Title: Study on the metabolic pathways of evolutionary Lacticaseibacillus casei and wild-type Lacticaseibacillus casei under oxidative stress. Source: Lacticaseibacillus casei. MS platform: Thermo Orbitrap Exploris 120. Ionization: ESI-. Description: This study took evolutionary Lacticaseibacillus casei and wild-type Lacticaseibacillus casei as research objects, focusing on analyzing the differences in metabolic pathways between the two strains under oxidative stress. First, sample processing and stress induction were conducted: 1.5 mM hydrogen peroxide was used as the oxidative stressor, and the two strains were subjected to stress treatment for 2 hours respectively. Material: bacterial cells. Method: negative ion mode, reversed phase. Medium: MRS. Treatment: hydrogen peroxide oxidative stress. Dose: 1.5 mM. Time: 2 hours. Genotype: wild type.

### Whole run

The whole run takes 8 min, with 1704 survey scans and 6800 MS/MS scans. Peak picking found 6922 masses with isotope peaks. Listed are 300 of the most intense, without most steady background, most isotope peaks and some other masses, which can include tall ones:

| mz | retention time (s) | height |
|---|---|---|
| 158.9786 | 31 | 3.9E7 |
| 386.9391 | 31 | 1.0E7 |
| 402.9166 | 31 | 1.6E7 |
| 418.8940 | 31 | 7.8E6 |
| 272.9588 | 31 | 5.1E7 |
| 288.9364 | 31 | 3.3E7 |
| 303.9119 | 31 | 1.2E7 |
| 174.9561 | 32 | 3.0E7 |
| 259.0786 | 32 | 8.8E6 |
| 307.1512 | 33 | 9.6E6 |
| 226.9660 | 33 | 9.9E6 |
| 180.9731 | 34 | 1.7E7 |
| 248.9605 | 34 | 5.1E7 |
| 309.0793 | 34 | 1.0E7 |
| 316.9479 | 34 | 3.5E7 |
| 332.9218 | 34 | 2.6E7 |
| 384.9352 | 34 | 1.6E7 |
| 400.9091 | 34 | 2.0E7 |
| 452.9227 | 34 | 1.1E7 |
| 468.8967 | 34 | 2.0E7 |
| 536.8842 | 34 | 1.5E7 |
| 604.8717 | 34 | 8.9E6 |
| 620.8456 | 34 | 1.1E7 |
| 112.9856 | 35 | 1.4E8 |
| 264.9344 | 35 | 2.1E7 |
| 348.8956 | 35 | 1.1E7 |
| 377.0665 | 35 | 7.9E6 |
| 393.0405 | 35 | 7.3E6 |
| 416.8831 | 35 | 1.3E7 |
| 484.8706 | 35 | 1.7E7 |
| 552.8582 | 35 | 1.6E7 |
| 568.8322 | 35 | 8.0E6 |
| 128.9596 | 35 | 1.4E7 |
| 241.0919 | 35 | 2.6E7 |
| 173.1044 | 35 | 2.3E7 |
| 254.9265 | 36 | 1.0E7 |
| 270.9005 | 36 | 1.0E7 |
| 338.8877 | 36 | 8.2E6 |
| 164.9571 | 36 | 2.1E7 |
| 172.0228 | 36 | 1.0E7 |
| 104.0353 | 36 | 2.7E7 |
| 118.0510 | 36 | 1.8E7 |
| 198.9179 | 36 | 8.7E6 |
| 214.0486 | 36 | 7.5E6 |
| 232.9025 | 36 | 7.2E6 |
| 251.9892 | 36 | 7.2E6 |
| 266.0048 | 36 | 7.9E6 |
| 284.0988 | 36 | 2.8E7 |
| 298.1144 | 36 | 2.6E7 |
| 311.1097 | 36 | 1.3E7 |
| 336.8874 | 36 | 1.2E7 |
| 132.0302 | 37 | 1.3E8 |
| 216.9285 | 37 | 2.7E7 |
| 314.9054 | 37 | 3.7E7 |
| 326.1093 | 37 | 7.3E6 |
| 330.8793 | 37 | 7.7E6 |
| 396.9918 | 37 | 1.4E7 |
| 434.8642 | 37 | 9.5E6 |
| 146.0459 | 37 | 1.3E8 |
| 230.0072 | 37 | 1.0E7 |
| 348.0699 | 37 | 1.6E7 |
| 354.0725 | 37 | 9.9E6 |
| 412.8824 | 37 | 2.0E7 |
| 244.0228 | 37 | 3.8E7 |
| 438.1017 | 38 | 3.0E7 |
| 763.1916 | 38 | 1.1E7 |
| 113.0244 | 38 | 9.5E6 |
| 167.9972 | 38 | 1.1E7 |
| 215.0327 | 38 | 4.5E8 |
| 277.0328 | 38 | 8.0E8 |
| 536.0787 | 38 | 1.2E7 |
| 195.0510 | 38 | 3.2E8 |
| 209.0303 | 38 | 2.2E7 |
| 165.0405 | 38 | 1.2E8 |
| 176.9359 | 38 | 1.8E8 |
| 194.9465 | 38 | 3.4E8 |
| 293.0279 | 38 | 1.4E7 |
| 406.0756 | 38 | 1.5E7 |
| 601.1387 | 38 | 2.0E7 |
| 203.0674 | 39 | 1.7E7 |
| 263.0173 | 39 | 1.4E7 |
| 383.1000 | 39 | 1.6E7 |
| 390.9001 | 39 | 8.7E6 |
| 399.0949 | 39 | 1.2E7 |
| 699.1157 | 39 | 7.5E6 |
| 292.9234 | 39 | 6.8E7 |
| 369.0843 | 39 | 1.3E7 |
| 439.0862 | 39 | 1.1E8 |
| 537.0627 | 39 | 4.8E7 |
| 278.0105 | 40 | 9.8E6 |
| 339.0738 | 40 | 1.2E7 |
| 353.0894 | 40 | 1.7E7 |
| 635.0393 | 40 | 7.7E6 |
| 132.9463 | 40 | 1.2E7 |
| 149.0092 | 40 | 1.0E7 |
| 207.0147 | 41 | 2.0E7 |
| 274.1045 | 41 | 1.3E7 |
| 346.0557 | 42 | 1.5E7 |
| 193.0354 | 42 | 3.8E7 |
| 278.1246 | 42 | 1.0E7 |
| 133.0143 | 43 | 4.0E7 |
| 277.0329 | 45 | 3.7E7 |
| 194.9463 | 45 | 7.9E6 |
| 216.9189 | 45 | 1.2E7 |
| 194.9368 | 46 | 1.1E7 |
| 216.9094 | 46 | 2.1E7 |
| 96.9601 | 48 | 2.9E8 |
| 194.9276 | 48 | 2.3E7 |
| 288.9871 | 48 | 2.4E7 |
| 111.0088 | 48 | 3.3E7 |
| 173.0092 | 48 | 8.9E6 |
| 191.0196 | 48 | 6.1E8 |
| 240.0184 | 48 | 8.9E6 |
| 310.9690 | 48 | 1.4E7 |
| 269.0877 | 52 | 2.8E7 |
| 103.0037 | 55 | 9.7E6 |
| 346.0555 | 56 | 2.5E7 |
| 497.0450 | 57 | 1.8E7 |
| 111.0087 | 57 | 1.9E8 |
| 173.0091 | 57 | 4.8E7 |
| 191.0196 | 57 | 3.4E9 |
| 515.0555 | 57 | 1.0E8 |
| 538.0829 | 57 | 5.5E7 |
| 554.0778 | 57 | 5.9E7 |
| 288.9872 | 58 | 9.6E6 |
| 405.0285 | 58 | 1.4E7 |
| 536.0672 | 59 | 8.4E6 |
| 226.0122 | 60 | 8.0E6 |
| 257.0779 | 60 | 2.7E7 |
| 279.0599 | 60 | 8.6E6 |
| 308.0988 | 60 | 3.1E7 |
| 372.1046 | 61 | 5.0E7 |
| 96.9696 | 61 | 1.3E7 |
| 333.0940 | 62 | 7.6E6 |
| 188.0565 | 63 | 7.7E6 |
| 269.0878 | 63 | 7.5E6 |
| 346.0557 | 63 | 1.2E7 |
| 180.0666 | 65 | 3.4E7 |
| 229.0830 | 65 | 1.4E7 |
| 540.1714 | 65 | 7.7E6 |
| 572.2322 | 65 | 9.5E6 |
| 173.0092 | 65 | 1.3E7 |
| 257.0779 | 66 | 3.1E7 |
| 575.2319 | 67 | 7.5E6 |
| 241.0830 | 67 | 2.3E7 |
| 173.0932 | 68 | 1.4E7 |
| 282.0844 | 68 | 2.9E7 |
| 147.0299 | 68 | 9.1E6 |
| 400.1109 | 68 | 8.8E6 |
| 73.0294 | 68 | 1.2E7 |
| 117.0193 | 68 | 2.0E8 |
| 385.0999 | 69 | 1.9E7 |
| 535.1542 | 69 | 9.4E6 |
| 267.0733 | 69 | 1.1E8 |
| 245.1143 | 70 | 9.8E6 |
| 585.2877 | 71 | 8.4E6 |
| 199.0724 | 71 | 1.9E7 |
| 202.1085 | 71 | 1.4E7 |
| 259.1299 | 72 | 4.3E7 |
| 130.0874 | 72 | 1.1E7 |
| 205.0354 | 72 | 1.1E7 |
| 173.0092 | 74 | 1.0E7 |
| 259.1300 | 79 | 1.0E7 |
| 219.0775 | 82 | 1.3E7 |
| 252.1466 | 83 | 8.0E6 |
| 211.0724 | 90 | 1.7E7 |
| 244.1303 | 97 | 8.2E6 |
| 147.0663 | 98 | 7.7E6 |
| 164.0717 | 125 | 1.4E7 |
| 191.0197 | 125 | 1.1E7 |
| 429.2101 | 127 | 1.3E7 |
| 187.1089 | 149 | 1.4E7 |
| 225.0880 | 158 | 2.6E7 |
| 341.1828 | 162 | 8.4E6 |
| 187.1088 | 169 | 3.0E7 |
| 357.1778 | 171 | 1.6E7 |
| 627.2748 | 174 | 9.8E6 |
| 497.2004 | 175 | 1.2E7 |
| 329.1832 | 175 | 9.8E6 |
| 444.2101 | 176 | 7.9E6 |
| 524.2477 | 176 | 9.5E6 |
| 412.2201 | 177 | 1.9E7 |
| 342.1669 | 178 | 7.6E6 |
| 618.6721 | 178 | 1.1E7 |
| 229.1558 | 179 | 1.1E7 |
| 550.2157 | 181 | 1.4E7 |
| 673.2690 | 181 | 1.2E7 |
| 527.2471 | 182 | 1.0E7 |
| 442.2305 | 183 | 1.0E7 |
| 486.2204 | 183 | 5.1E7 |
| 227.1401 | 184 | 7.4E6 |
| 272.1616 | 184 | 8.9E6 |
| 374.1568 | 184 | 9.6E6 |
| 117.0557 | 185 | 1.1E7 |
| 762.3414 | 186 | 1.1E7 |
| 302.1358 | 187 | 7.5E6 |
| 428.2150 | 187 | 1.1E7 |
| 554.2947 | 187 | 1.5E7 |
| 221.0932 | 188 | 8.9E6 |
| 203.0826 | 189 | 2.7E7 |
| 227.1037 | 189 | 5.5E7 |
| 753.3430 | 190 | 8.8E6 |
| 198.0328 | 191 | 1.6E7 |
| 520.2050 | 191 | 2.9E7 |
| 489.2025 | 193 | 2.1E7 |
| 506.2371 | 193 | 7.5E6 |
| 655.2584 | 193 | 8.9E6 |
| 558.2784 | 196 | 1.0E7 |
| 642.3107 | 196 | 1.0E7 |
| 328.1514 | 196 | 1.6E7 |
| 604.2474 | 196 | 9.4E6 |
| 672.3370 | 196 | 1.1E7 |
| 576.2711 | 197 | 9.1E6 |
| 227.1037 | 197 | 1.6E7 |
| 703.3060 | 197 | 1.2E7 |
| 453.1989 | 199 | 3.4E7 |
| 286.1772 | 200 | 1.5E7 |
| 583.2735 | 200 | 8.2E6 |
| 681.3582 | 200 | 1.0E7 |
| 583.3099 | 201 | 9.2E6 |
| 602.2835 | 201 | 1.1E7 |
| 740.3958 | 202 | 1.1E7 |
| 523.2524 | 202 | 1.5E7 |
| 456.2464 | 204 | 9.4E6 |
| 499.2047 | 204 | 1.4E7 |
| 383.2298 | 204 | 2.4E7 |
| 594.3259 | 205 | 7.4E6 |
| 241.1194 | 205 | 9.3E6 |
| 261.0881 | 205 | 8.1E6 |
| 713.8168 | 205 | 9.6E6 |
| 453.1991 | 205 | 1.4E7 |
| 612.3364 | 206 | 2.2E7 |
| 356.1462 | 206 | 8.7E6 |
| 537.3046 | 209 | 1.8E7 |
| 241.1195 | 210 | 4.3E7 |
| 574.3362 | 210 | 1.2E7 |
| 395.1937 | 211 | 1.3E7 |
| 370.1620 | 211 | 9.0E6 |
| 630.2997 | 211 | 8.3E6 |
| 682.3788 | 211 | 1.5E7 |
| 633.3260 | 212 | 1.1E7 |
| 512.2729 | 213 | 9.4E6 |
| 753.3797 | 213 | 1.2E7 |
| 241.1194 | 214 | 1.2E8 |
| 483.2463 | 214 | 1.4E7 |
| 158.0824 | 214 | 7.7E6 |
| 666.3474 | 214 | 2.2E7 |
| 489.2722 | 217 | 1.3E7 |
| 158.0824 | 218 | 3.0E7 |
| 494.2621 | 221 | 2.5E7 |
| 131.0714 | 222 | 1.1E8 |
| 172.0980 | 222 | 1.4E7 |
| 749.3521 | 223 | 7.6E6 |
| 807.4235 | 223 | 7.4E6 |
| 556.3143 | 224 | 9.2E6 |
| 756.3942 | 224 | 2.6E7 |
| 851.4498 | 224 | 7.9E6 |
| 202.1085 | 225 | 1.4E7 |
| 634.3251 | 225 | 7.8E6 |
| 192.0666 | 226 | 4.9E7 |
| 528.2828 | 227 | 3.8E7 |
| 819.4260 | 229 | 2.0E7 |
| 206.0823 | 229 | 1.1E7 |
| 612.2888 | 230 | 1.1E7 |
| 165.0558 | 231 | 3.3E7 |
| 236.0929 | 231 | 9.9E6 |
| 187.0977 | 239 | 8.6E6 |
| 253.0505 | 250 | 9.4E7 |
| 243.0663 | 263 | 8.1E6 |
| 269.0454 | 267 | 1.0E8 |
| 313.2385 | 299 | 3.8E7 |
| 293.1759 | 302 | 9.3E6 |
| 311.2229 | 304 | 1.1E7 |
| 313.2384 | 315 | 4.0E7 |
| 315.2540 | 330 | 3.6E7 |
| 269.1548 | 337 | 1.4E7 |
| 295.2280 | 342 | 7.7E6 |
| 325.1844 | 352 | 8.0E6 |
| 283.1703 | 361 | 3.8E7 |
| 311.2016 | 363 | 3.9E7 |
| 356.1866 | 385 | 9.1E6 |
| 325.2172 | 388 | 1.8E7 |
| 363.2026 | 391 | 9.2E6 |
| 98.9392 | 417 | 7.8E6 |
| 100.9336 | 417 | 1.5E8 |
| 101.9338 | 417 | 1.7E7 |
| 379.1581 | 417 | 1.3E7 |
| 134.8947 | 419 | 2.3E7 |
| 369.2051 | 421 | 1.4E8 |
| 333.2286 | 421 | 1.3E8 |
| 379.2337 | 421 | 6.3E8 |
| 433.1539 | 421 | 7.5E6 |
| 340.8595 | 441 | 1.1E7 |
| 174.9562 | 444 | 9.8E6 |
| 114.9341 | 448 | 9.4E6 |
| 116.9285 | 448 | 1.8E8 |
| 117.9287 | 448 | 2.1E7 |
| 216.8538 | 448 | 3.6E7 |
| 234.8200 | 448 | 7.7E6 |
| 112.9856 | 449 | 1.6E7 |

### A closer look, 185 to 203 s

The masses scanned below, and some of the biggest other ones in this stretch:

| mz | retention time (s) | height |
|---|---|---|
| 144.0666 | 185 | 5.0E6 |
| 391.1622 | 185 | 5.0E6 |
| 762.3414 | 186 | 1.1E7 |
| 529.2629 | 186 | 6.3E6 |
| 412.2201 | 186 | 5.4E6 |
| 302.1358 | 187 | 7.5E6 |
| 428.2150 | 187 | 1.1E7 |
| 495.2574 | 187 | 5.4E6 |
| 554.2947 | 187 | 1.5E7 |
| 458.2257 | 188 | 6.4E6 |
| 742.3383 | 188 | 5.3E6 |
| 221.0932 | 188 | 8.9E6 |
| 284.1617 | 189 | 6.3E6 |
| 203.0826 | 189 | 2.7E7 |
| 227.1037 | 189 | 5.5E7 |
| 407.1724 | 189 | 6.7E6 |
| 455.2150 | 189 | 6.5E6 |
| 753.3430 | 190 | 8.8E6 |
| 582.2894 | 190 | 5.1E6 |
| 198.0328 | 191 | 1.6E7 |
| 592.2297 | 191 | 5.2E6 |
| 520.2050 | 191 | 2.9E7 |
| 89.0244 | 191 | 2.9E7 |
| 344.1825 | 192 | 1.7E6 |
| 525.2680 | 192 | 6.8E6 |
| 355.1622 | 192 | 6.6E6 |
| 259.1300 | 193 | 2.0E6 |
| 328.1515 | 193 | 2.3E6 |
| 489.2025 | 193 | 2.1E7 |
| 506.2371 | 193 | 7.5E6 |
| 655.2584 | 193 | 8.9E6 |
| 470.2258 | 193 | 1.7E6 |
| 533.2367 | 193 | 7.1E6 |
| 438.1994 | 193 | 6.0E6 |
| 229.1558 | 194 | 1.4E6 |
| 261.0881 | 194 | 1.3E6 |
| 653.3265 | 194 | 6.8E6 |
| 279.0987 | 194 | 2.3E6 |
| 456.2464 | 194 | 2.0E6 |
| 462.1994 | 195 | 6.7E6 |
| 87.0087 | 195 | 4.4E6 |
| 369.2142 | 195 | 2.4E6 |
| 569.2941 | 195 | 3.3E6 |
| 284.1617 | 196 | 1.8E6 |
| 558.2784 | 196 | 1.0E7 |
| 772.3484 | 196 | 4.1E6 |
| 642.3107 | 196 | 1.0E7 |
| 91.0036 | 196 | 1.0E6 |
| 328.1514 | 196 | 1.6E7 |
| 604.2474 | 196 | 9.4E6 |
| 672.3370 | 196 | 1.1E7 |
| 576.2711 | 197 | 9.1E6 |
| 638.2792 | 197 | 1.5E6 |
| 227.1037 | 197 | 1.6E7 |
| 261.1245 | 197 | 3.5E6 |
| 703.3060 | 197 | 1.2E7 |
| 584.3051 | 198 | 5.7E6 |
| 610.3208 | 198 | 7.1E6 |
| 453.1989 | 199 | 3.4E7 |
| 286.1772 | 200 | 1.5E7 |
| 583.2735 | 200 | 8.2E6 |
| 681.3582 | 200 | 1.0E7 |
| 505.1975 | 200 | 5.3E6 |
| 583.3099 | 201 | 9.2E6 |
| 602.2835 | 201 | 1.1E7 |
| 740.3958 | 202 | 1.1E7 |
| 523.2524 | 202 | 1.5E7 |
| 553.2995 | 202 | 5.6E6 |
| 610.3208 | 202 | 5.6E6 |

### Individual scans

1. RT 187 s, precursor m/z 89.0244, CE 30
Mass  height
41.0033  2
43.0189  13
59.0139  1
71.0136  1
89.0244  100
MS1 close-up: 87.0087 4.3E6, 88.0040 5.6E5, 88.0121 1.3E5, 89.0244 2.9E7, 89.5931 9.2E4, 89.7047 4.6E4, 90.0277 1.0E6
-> The ion is C3H5O3-. Possibly formed in the source. Confidence 1.00.
Annotated peaks:
- 41.0033: C2HO-
- 43.0189: C2H3O-
- 59.0139: C2H3O2-
- 71.0136: C3H3O2-
- 89.0244: C3H5O3- precursor

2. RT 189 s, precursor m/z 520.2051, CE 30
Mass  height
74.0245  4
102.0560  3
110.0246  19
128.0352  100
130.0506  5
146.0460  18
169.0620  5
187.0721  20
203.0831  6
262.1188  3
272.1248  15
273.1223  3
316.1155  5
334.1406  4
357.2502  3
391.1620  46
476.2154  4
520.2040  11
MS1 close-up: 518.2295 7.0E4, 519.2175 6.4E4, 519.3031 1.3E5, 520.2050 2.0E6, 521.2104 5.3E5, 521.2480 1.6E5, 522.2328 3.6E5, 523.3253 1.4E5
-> The ion is C23H30N5O9-. Confidence 0.98.
Annotated peaks:
- 74.0245: C2H4NO2-
- 110.0246: C5H4NO2-
- 128.0352: C5H6NO3-
- 130.0506: C5H8NO3-
- 146.0460: C5H8NO4-
- 169.0620: C7H9N2O3-
- 187.0721: C7H11N2O4-
- 203.0831: C11H11N2O2-
- 272.1248: C11H18N3O5-
- 316.1155: C12H18N3O7-
- 334.1406: C16H20N3O5-
- 391.1620: C18H23N4O6-
- 476.2154: C22H30N5O7-
- 520.2040: C23H30N5O9- precursor

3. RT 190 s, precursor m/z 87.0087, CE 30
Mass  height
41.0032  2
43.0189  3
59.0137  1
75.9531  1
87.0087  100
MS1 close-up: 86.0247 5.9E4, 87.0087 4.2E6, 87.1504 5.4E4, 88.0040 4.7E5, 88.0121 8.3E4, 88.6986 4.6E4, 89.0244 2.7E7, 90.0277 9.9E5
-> The ion is C3H3O3-. Possibly formed in the source. Confidence 1.00.
Annotated peaks:
- 41.0032: C2HO-
- 43.0189: C2H3O-
- 59.0137: C2H3O2-
- 87.0087: C3H3O3- precursor

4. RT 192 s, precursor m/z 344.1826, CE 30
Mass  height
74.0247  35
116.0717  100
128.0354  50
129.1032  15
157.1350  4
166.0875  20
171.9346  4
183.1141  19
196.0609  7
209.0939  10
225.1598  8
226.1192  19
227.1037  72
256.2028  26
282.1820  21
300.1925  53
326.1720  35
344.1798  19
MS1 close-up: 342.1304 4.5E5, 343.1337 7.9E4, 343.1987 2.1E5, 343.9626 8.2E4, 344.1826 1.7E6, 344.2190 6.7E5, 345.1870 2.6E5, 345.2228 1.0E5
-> The ion is C15H26N3O6-. Confidence 1.00. Class: Carboxylic acids and derivatives.
Annotated peaks:
- 74.0247: C2H4NO2-
- 116.0717: C5H10NO2-
- 128.0354: C5H6NO3-
- 129.1032: C6H13N2O-
- 166.0875: C9H12NO2-
- 183.1141: C9H15N2O2-
- 196.0609: C9H10NO4-
- 209.0939: C10H13N2O3-
- 226.1192: C10H16N3O3-
- 227.1037: C10H15N2O4-
- 256.2028: C13H26N3O2-
- 282.1820: C14H24N3O3-
- 300.1925: C14H26N3O4-
- 326.1720: C15H24N3O5-
- 344.1798: C15H26N3O6- precursor

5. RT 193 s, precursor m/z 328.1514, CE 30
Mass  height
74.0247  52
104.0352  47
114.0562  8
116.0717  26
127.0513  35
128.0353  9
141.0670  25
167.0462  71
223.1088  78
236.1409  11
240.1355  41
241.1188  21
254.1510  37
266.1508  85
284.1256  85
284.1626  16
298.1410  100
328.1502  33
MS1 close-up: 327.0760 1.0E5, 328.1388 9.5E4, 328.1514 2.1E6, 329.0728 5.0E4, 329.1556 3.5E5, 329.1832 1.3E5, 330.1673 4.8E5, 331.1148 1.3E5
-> Likely formula C14H23N3O6 ([M-H]-, ion C14H22N3O6-). Confidence 0.99.
Annotated peaks:
- 74.0247: C2H4NO2-
- 104.0352: C3H6NO3-
- 114.0562: C5H8NO2-
- 116.0717: C5H10NO2-
- 127.0513: C5H7N2O2-
- 128.0353: C5H6NO3-
- 141.0670: C6H9N2O2-
- 167.0462: C7H7N2O3-
- 223.1088: C11H15N2O3-
- 236.1409: C12H18N3O2-
- 240.1355: C11H18N3O3-
- 241.1188: C11H17N2O4-
- 254.1510: C12H20N3O3-
- 266.1508: C13H20N3O3-
- 284.1256: C12H18N3O5-
- 298.1410: C13H20N3O5-
- 328.1502: C14H22N3O6- precursor

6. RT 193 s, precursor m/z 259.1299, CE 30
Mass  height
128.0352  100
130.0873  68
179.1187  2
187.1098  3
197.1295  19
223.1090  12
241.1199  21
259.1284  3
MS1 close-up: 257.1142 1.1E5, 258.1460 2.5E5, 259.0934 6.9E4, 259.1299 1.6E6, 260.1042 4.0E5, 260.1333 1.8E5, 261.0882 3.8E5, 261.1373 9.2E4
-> The ion is C11H19N2O5-. Confidence 1.00. Class: Carboxylic acids and derivatives.
Annotated peaks:
- 128.0352: C5H6NO3-
- 130.0873: C6H12NO2-
- 197.1295: C10H17N2O2-
- 223.1090: C11H15N2O3-
- 241.1199: C11H17N2O4-
- 259.1284: C11H19N2O5- precursor

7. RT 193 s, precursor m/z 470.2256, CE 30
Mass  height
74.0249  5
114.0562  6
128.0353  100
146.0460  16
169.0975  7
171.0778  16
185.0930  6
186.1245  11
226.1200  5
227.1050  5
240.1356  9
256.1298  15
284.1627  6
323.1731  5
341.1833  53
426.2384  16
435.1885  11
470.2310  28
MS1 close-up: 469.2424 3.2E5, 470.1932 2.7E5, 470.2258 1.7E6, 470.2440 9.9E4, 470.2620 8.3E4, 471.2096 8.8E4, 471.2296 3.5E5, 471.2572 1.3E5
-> The ion is C20H32N5O8-. Confidence 0.99.
Annotated peaks:
- 74.0249: C2H4NO2-
- 114.0562: C5H8NO2-
- 128.0353: C5H6NO3-
- 146.0460: C5H8NO4-
- 169.0975: C8H13N2O2-
- 171.0778: C7H11N2O3-
- 185.0930: C8H13N2O3-
- 186.1245: C8H16N3O2-
- 226.1200: C10H16N3O3-
- 240.1356: C11H18N3O3-
- 256.1298: C11H18N3O4-
- 323.1731: C15H23N4O4-
- 341.1833: C15H25N4O5-
- 435.1885: C20H27N4O7-
- 470.2310: C20H32N5O8- precursor

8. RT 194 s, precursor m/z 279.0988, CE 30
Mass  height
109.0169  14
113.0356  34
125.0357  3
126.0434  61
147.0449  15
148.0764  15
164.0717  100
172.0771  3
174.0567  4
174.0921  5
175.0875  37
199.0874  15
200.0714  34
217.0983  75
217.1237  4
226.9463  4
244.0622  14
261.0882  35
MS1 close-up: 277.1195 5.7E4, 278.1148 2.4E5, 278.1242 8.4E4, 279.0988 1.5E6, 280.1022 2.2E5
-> Level 2: Asp-Phe | C13H16N2O5 | [M-H]- | NC(CC(=O)O)C(=O)NC(Cc1ccccc1)C(=O)O. Class: Carboxylic acids and derivatives.
Annotated peaks:
- 109.0169: C5H3NO2-•
- 113.0356: C4H5N2O2-
- 125.0357: C5H5N2O2-
- 126.0434: C5H6N2O2-•
- 147.0449: C9H7O2- from *C(Cc1ccccc1)C(=O)O
- 148.0764: C9H10NO-
- 164.0717: C9H10NO2- from *NC(Cc1ccccc1)C(=O)O
- 172.0771: C11H10NO-
- 174.0567: C10H8NO2-
- 174.0921: C11H12NO-
- 175.0875: C10H11N2O-
- 199.0874: C12H11N2O-
- 200.0714: C12H10NO2-
- 217.0983: C12H13N2O2-
- 244.0622: C13H10NO4-
- 261.0882: C13H13N2O4-

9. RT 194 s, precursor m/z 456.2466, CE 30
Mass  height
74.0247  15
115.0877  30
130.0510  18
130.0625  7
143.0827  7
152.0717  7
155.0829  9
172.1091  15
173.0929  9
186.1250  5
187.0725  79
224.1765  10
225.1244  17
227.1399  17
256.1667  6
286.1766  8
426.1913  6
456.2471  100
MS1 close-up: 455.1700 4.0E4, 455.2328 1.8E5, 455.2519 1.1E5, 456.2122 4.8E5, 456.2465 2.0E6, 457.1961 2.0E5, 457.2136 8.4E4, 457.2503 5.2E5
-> Likely formula C20H35N5O7 ([M-H]-, ion C20H34N5O7-). Confidence 0.97.
Annotated peaks:
- 74.0247: C2H4NO2-
- 115.0877: C5H11N2O-
- 130.0510: C5H8NO3-
- 130.0625: C4H8N3O2-
- 143.0827: C6H11N2O2-
- 152.0717: C8H10NO2-
- 155.0829: C7H11N2O2-
- 172.1091: C7H14N3O2-
- 173.0929: C7H13N2O3-
- 186.1250: C8H16N3O2-
- 187.0725: C7H11N2O4-
- 224.1765: C12H22N3O-
- 225.1244: C11H17N2O3-
- 227.1399: C11H19N2O3-
- 256.1667: C12H22N3O3-
- 286.1766: C13H24N3O4-
- 456.2471: C20H34N5O7- precursor

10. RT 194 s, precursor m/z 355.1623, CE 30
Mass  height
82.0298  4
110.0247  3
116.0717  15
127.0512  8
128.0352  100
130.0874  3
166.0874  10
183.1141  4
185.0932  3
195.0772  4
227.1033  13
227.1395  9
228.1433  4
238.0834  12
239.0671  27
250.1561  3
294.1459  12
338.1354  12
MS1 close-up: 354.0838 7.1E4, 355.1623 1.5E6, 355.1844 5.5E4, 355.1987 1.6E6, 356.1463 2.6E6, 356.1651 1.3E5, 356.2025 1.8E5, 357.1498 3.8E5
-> The ion is C15H23N4O6-. Possibly formed in the source. Confidence 0.98.
Annotated peaks:
- 82.0298: C4H4NO-
- 116.0717: C5H10NO2-
- 127.0512: C5H7N2O2-
- 128.0352: C5H6NO3-
- 166.0874: C9H12NO2-
- 183.1141: C9H15N2O2-
- 195.0772: C9H11N2O3-
- 227.1033: C10H15N2O4-
- 227.1395: C11H19N2O3-
- 238.0834: C10H12N3O4-
- 239.0671: C10H11N2O5-
- 294.1459: C14H20N3O4-
- 338.1354: C15H20N3O6-

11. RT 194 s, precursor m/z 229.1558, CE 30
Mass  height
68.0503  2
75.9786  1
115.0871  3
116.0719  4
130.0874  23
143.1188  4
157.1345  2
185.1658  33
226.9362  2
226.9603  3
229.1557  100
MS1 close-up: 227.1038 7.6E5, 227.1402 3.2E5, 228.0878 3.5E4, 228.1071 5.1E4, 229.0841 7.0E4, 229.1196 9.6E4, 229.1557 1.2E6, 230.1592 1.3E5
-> Likely formula C11H22N2O3 ([M-H]-, ion C11H21N2O3-). Confidence 0.97.
Annotated peaks:
- 68.0503: C4H6N-
- 115.0871: C5H11N2O-
- 116.0719: C5H10NO2-
- 130.0874: C6H12NO2-
- 143.1188: C7H15N2O-
- 157.1345: C8H17N2O-
- 185.1658: C10H21N2O-
- 229.1557: C11H21N2O3- precursor
Ranked candidates for C11H22N2O3 [M-H]-:
- Valylleucine, CC(C)CC(NC(=O)C(N)C(C)C)C(=O)O, p=0.24
- ValylIsoleucine, CCC(C)C(NC(=O)C(N)C(C)C)C(=O)O, p=0.15
- Leucylvaline, CC(C)CC(N)C(=O)NC(C(=O)O)C(C)C, p=0.03
- something else, p=0.58

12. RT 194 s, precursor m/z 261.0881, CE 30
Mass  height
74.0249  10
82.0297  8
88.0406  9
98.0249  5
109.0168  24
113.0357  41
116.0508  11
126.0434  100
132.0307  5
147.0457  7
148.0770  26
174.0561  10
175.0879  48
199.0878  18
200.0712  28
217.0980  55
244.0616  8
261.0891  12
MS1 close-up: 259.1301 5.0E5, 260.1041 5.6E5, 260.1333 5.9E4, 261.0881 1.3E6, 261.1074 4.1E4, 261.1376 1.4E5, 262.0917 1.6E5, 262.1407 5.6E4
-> Appears at about the same time as scan 8, and together they fit one molecule, C13H16N2O5, as [M-H]- there and [M-H-H2O]- here. The ion is then C13H13N2O4-.
Annotated peaks:
- 74.0249: C2H4NO2-
- 82.0297: C4H4NO-
- 88.0406: C3H6NO2-
- 98.0249: C4H4NO2-
- 109.0168: C5H3NO2-•
- 113.0357: C4H5N2O2-
- 116.0508: C8H6N-
- 126.0434: C5H6N2O2-•
- 132.0307: C4H6NO4-
- 147.0457: C9H7O2-
- 148.0770: C9H10NO-
- 174.0561: C10H8NO2-
- 175.0879: C10H11N2O-
- 199.0878: C12H11N2O-
- 200.0712: C12H10NO2-
- 217.0980: C12H13N2O2-
- 244.0616: C13H10NO4-
- 261.0891: C13H13N2O4- precursor

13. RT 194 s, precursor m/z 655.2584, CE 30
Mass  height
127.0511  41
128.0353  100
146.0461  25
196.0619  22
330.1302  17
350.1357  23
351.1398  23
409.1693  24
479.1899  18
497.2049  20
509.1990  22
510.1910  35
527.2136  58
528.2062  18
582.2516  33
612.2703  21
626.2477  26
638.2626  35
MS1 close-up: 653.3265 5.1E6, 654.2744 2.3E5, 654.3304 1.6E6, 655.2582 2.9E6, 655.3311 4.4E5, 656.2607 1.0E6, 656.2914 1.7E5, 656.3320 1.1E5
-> Losses from the precursor: C6H10O4 to 509.1990. By mass alone: 146.0461 C5H8NO4-, 128.0353 C5H6NO3-, 127.0511 C5H7N2O2-. No confident formula. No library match.

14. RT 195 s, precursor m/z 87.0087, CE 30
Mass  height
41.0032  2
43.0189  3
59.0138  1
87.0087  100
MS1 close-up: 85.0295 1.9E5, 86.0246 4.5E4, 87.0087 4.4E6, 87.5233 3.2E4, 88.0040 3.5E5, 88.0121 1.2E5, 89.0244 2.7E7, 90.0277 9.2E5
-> The ion is C3H3O3-. Confidence 1.00.
Annotated peaks:
- 41.0032: C2HO-
- 43.0189: C2H3O-
- 59.0138: C2H3O2-
- 87.0087: C3H3O3- precursor

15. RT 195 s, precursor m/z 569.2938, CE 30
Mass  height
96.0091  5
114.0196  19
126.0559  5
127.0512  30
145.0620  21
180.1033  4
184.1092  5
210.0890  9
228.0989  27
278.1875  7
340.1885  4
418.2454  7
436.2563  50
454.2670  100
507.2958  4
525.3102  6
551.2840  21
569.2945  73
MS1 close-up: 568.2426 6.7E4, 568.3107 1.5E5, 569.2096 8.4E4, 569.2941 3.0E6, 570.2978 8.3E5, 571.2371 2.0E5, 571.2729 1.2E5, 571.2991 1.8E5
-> [M-H]- of C25H42N6O9; a weak lead is CCC(C)C(NC(=O)C(N)CCC(=O)O)C(=O)NC(C(=O)N1CCCC1C(=O)NC(CC(N)=O)C(=O)O)C(C)C or something close to it. Confidence 0.51.
Annotated peaks:
- 96.0091: C4H2NO2-
- 114.0196: C4H4NO3-
- 126.0559: C6H8NO2-
- 127.0512: C5H7N2O2-
- 145.0620: C5H9N2O3-
- 184.1092: C8H14N3O2-
- 210.0890: C9H12N3O3-
- 228.0989: C9H14N3O4-
- 278.1875: C15H24N3O2-
- 340.1885: C16H26N3O5-
- 454.2670: C21H36N5O6-
- 551.2840: C25H39N6O8-
- 569.2945: C25H41N6O9- precursor

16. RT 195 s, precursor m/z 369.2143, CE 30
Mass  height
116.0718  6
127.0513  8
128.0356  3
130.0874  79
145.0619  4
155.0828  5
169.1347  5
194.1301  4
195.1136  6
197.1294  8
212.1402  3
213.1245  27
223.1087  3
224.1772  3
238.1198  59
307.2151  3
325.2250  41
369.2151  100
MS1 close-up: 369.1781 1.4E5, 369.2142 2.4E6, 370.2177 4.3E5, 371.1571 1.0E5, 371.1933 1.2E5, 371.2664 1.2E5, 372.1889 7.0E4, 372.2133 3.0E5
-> The ion is C17H29N4O5-. Confidence 0.98.
Annotated peaks:
- 116.0718: C5H10NO2-
- 127.0513: C5H7N2O2-
- 128.0356: C5H6NO3-
- 130.0874: C6H12NO2-
- 145.0619: C5H9N2O3-
- 155.0828: C7H11N2O2-
- 169.1347: C9H17N2O-
- 194.1301: C10H16N3O-
- 195.1136: C10H15N2O2-
- 197.1294: C10H17N2O2-
- 213.1245: C10H17N2O3-
- 238.1198: C11H16N3O3-
- 325.2250: C16H29N4O3-
- 369.2151: C17H29N4O5- precursor

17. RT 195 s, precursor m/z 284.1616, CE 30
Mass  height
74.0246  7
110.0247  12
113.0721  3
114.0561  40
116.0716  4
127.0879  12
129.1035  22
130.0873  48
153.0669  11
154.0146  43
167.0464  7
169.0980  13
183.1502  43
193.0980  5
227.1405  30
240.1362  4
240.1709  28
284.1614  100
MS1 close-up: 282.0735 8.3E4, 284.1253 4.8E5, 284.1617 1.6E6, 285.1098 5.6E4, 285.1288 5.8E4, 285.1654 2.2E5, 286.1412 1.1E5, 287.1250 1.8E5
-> The ion is C13H22N3O4-. Possibly formed in the source. Confidence 1.00.
Annotated peaks:
- 74.0246: C2H4NO2-
- 110.0247: C5H4NO2-
- 113.0721: C5H9N2O-
- 114.0561: C5H8NO2-
- 116.0716: C5H10NO2-
- 127.0879: C6H11N2O-
- 129.1035: C6H13N2O-
- 130.0873: C6H12NO2-
- 153.0669: C7H9N2O2-
- 154.0146: C6H4NO4-
- 167.0464: C7H7N2O3-
- 169.0980: C8H13N2O2-
- 183.1502: C10H19N2O-
- 193.0980: C10H13N2O2-
- 227.1405: C11H19N2O3-
- 240.1362: C11H18N3O3-
- 240.1709: C12H22N3O2-
- 284.1614: C13H22N3O4- precursor

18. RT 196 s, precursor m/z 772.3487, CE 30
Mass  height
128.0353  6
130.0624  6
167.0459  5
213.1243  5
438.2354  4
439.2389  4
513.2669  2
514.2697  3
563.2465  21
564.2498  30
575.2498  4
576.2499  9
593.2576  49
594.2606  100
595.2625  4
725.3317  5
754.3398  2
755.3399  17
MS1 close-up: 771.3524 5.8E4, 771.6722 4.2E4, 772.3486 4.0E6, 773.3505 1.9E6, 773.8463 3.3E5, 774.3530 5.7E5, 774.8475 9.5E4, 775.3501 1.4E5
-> By mass alone: 167.0459 C7H7N2O3-, 128.0353 C5H6NO3-. No confident formula. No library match.

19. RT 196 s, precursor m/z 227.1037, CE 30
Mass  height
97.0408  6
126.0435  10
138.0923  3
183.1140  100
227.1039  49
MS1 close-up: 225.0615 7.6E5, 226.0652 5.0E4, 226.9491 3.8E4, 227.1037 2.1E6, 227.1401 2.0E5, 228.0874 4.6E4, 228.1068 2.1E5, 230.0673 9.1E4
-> The ion is C10H15N2O4-. Confidence 1.00. Class: Carboxylic acids and derivatives. Possibly formed in the source.
Annotated peaks:
- 97.0408: C4H5N2O-
- 126.0435: C5H6N2O2-•
- 183.1140: C9H15N2O2-
- 227.1039: C10H15N2O4- precursor

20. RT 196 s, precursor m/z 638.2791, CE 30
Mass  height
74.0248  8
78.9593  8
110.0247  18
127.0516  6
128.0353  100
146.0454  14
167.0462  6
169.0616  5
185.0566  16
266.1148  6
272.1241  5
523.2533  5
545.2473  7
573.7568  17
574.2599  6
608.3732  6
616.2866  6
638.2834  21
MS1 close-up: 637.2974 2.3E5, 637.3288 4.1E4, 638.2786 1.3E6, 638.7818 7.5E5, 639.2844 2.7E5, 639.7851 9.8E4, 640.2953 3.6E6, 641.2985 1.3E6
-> Likely formula C27H41N7O11 ([M-H]-, ion C27H40N7O11-). A better scan would help confirm this. Confidence 0.73.
Annotated peaks:
- 74.0248: C2H4NO2-
- 110.0247: C5H4NO2-
- 127.0516: C5H7N2O2-
- 128.0353: C5H6NO3-
- 146.0454: C5H8NO4-
- 167.0462: C7H7N2O3-
- 169.0616: C7H9N2O3-
- 185.0566: C7H9N2O4-
- 266.1148: C12H16N3O4-
- 545.2473: C23H37N4O11-
- 638.2834: C27H40N7O11- precursor

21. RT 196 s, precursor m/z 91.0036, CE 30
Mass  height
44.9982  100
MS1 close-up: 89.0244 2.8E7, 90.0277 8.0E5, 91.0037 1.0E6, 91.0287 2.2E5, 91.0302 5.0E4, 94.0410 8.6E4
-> The ion is C2H3O4-. Confidence 0.91.
Annotated peaks:
- 44.9982: CHO2-

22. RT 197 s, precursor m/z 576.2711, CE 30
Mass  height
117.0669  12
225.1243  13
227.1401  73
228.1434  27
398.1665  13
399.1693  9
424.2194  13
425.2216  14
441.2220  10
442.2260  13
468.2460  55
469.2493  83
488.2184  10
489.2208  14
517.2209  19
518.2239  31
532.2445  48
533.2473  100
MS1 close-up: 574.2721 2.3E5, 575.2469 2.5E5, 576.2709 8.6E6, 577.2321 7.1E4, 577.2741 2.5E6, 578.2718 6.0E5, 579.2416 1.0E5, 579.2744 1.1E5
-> Likely formula C24H43N5O9S ([M-H]-, ion C24H42N5O9S-). Confidence 0.83.
Annotated peaks:
- 117.0669: C4H9N2O2-
- 225.1243: C11H17N2O3-
- 227.1401: C11H19N2O3-
- 398.1665: C22H26N2O3S-•
- 399.1693: C16H31O9S-
- 424.2194: C19H30N5O6-
- 441.2220: C19H31N5O7-•
- 442.2260: C22H36NO6S-
- 468.2460: C21H34N5O7-
- 469.2493: C22H37N4O5S-
- 488.2184: C20H34N5O7S-
- 517.2209: C21H35N5O8S-•
- 532.2445: C22H38N5O8S-

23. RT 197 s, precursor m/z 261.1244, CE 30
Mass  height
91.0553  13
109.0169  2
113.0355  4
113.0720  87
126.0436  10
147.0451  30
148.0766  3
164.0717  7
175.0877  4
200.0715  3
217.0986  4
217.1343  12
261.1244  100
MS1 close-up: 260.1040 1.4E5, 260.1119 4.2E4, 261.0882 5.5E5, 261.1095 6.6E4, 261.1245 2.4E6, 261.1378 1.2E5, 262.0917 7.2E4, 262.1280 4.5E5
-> The ion is C14H17N2O3-. Possibly formed in the source. Confidence 1.00.
Annotated peaks:
- 91.0553: C7H7-
- 113.0355: C4H5N2O2-
- 113.0720: C5H9N2O-
- 126.0436: C5H6N2O2-•
- 147.0451: C9H7O2-
- 164.0717: C9H10NO2-
- 175.0877: C10H11N2O-
- 217.0986: C12H13N2O2-
- 217.1343: C13H17N2O-
- 261.1244: C14H17N2O3- precursor

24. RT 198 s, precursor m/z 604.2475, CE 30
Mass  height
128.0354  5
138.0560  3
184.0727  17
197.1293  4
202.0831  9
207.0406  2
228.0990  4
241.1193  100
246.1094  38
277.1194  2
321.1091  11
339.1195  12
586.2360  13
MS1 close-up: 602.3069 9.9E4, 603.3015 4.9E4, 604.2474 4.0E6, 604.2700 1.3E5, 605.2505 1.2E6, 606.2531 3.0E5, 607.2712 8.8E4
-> Likely formula C24H39N5O13 ([M-H]-, ion C24H38N5O13-). Confidence 0.99. Class: Carboxylic acids and derivatives.
Annotated peaks:
- 128.0354: C5H6NO3-
- 184.0727: C7H10N3O3-
- 197.1293: C10H17N2O2-
- 202.0831: C7H12N3O4-
- 228.0990: C9H14N3O4-
- 241.1193: C11H17N2O4-
- 246.1094: C9H16N3O5-
- 321.1091: C15H17N2O6-
- 339.1195: C15H19N2O7-
- 586.2360: C24H36N5O12-

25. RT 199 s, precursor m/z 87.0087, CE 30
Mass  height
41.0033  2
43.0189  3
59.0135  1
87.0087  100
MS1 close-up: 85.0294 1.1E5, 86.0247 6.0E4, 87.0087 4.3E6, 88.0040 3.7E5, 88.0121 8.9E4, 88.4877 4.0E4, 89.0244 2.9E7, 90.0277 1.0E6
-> The ion is C3H3O3-. Confidence 1.00.
Annotated peaks:
- 41.0033: C2HO-
- 43.0189: C2H3O-
- 59.0135: C2H3O2-
- 87.0087: C3H3O3- precursor

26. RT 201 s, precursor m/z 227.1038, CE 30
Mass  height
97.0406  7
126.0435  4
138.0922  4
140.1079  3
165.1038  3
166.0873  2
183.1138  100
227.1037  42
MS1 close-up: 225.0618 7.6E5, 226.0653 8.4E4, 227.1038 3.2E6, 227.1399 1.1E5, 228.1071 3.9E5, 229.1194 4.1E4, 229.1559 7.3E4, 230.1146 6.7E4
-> The ion is C10H15N2O4-. Confidence 1.00. Class: Carboxylic acids and derivatives.
Annotated peaks:
- 97.0406: C4H5N2O-
- 183.1138: C9H15N2O2-
- 227.1037: C10H15N2O4- precursor

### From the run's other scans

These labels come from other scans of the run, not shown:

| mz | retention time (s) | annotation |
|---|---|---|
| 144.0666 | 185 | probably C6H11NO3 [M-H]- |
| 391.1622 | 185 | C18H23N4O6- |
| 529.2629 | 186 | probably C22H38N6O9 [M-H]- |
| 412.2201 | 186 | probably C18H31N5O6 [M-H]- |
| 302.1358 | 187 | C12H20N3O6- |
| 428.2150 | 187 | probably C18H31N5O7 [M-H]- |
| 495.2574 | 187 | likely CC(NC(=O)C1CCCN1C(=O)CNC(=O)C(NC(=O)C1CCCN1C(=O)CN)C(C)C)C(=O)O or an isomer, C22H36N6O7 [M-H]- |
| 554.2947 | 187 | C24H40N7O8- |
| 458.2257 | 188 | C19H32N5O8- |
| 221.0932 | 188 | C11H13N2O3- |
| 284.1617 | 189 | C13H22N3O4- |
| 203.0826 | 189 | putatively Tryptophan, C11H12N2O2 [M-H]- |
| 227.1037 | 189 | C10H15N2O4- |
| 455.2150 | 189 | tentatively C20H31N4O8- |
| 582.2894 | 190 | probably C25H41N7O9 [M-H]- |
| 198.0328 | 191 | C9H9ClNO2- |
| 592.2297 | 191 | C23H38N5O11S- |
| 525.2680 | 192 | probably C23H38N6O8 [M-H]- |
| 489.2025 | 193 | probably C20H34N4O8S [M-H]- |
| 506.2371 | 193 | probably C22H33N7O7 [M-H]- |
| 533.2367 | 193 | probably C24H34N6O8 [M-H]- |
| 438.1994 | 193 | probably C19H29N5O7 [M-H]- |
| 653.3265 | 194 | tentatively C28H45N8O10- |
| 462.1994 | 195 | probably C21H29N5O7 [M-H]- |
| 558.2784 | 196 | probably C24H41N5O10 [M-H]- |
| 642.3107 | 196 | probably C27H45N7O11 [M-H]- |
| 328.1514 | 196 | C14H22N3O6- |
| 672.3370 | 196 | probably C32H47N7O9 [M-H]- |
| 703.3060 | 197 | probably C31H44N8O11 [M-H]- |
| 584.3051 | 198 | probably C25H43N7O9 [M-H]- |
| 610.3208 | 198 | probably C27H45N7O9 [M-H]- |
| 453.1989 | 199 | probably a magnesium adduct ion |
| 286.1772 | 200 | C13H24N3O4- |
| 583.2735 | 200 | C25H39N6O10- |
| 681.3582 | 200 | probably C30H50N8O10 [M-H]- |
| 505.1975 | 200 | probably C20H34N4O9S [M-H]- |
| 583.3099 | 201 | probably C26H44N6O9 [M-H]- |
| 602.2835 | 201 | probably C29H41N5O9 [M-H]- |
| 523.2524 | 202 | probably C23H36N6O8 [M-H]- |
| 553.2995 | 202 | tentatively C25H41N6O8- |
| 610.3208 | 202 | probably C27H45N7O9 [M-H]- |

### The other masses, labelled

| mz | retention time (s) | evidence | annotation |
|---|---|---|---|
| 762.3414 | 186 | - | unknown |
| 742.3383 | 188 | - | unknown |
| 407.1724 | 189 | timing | probably [2M-H]- of the molecule that gives 203.0826 (putatively Tryptophan) |
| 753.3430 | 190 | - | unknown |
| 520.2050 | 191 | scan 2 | C23H30N5O9- |
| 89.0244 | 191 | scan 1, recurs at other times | C3H5O3- (perhaps background, or a peak's tail) |
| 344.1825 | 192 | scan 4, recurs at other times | C15H26N3O6- (perhaps background, or a peak's tail) |
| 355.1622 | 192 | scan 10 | C15H23N4O6- |
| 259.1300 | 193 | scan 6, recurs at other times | C11H19N2O5- (perhaps background, or a peak's tail) |
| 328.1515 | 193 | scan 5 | probably C14H23N3O6 [M-H]- |
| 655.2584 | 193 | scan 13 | unknown |
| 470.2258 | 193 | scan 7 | C20H32N5O8- |
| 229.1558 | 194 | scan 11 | probably C11H22N2O3 [M-H]- |
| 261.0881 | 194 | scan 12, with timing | probably [M-H-H2O]- of the molecule that gives 279.0987 (putatively Asp-Phe) |
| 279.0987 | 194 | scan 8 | putatively Asp-Phe, C13H16N2O5 [M-H]- |
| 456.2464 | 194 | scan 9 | probably C20H35N5O7 [M-H]- |
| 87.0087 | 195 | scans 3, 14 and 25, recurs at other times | C3H3O3- (perhaps background, or a peak's tail) |
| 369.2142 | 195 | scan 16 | C17H29N4O5- |
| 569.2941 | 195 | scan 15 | tentatively CCC(C)C(NC(=O)C(N)CCC(=O)O)C(=O)NC(C(=O)N1CCCC1C(=O)NC(CC(N)=O)C(=O)O)C(C)C or an isomer, C25H42N6O9 [M-H]- |
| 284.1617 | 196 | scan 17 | C13H22N3O4- |
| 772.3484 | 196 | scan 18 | unknown |
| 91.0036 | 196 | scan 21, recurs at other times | C2H3O4- (perhaps background, or a peak's tail) |
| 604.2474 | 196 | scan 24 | probably C24H39N5O13 [M-H]- |
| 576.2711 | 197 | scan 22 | probably C24H43N5O9S [M-H]- |
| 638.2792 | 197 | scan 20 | probably C27H41N7O11 [M-H]- |
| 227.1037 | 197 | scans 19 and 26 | C10H15N2O4- |
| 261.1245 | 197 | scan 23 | C14H17N2O3- |
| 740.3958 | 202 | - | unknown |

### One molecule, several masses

- At 189 s, 2 masses probably come from one molecule, putatively Tryptophan (C11H12N2O2): 203.0826 [M-H]- and 407.1724 [2M-H]-.
- At 194 s, 2 masses probably come from one molecule, putatively Asp-Phe (C13H16N2O5): 279.0987 [M-H]- and 261.0881 [M-H-H2O]-.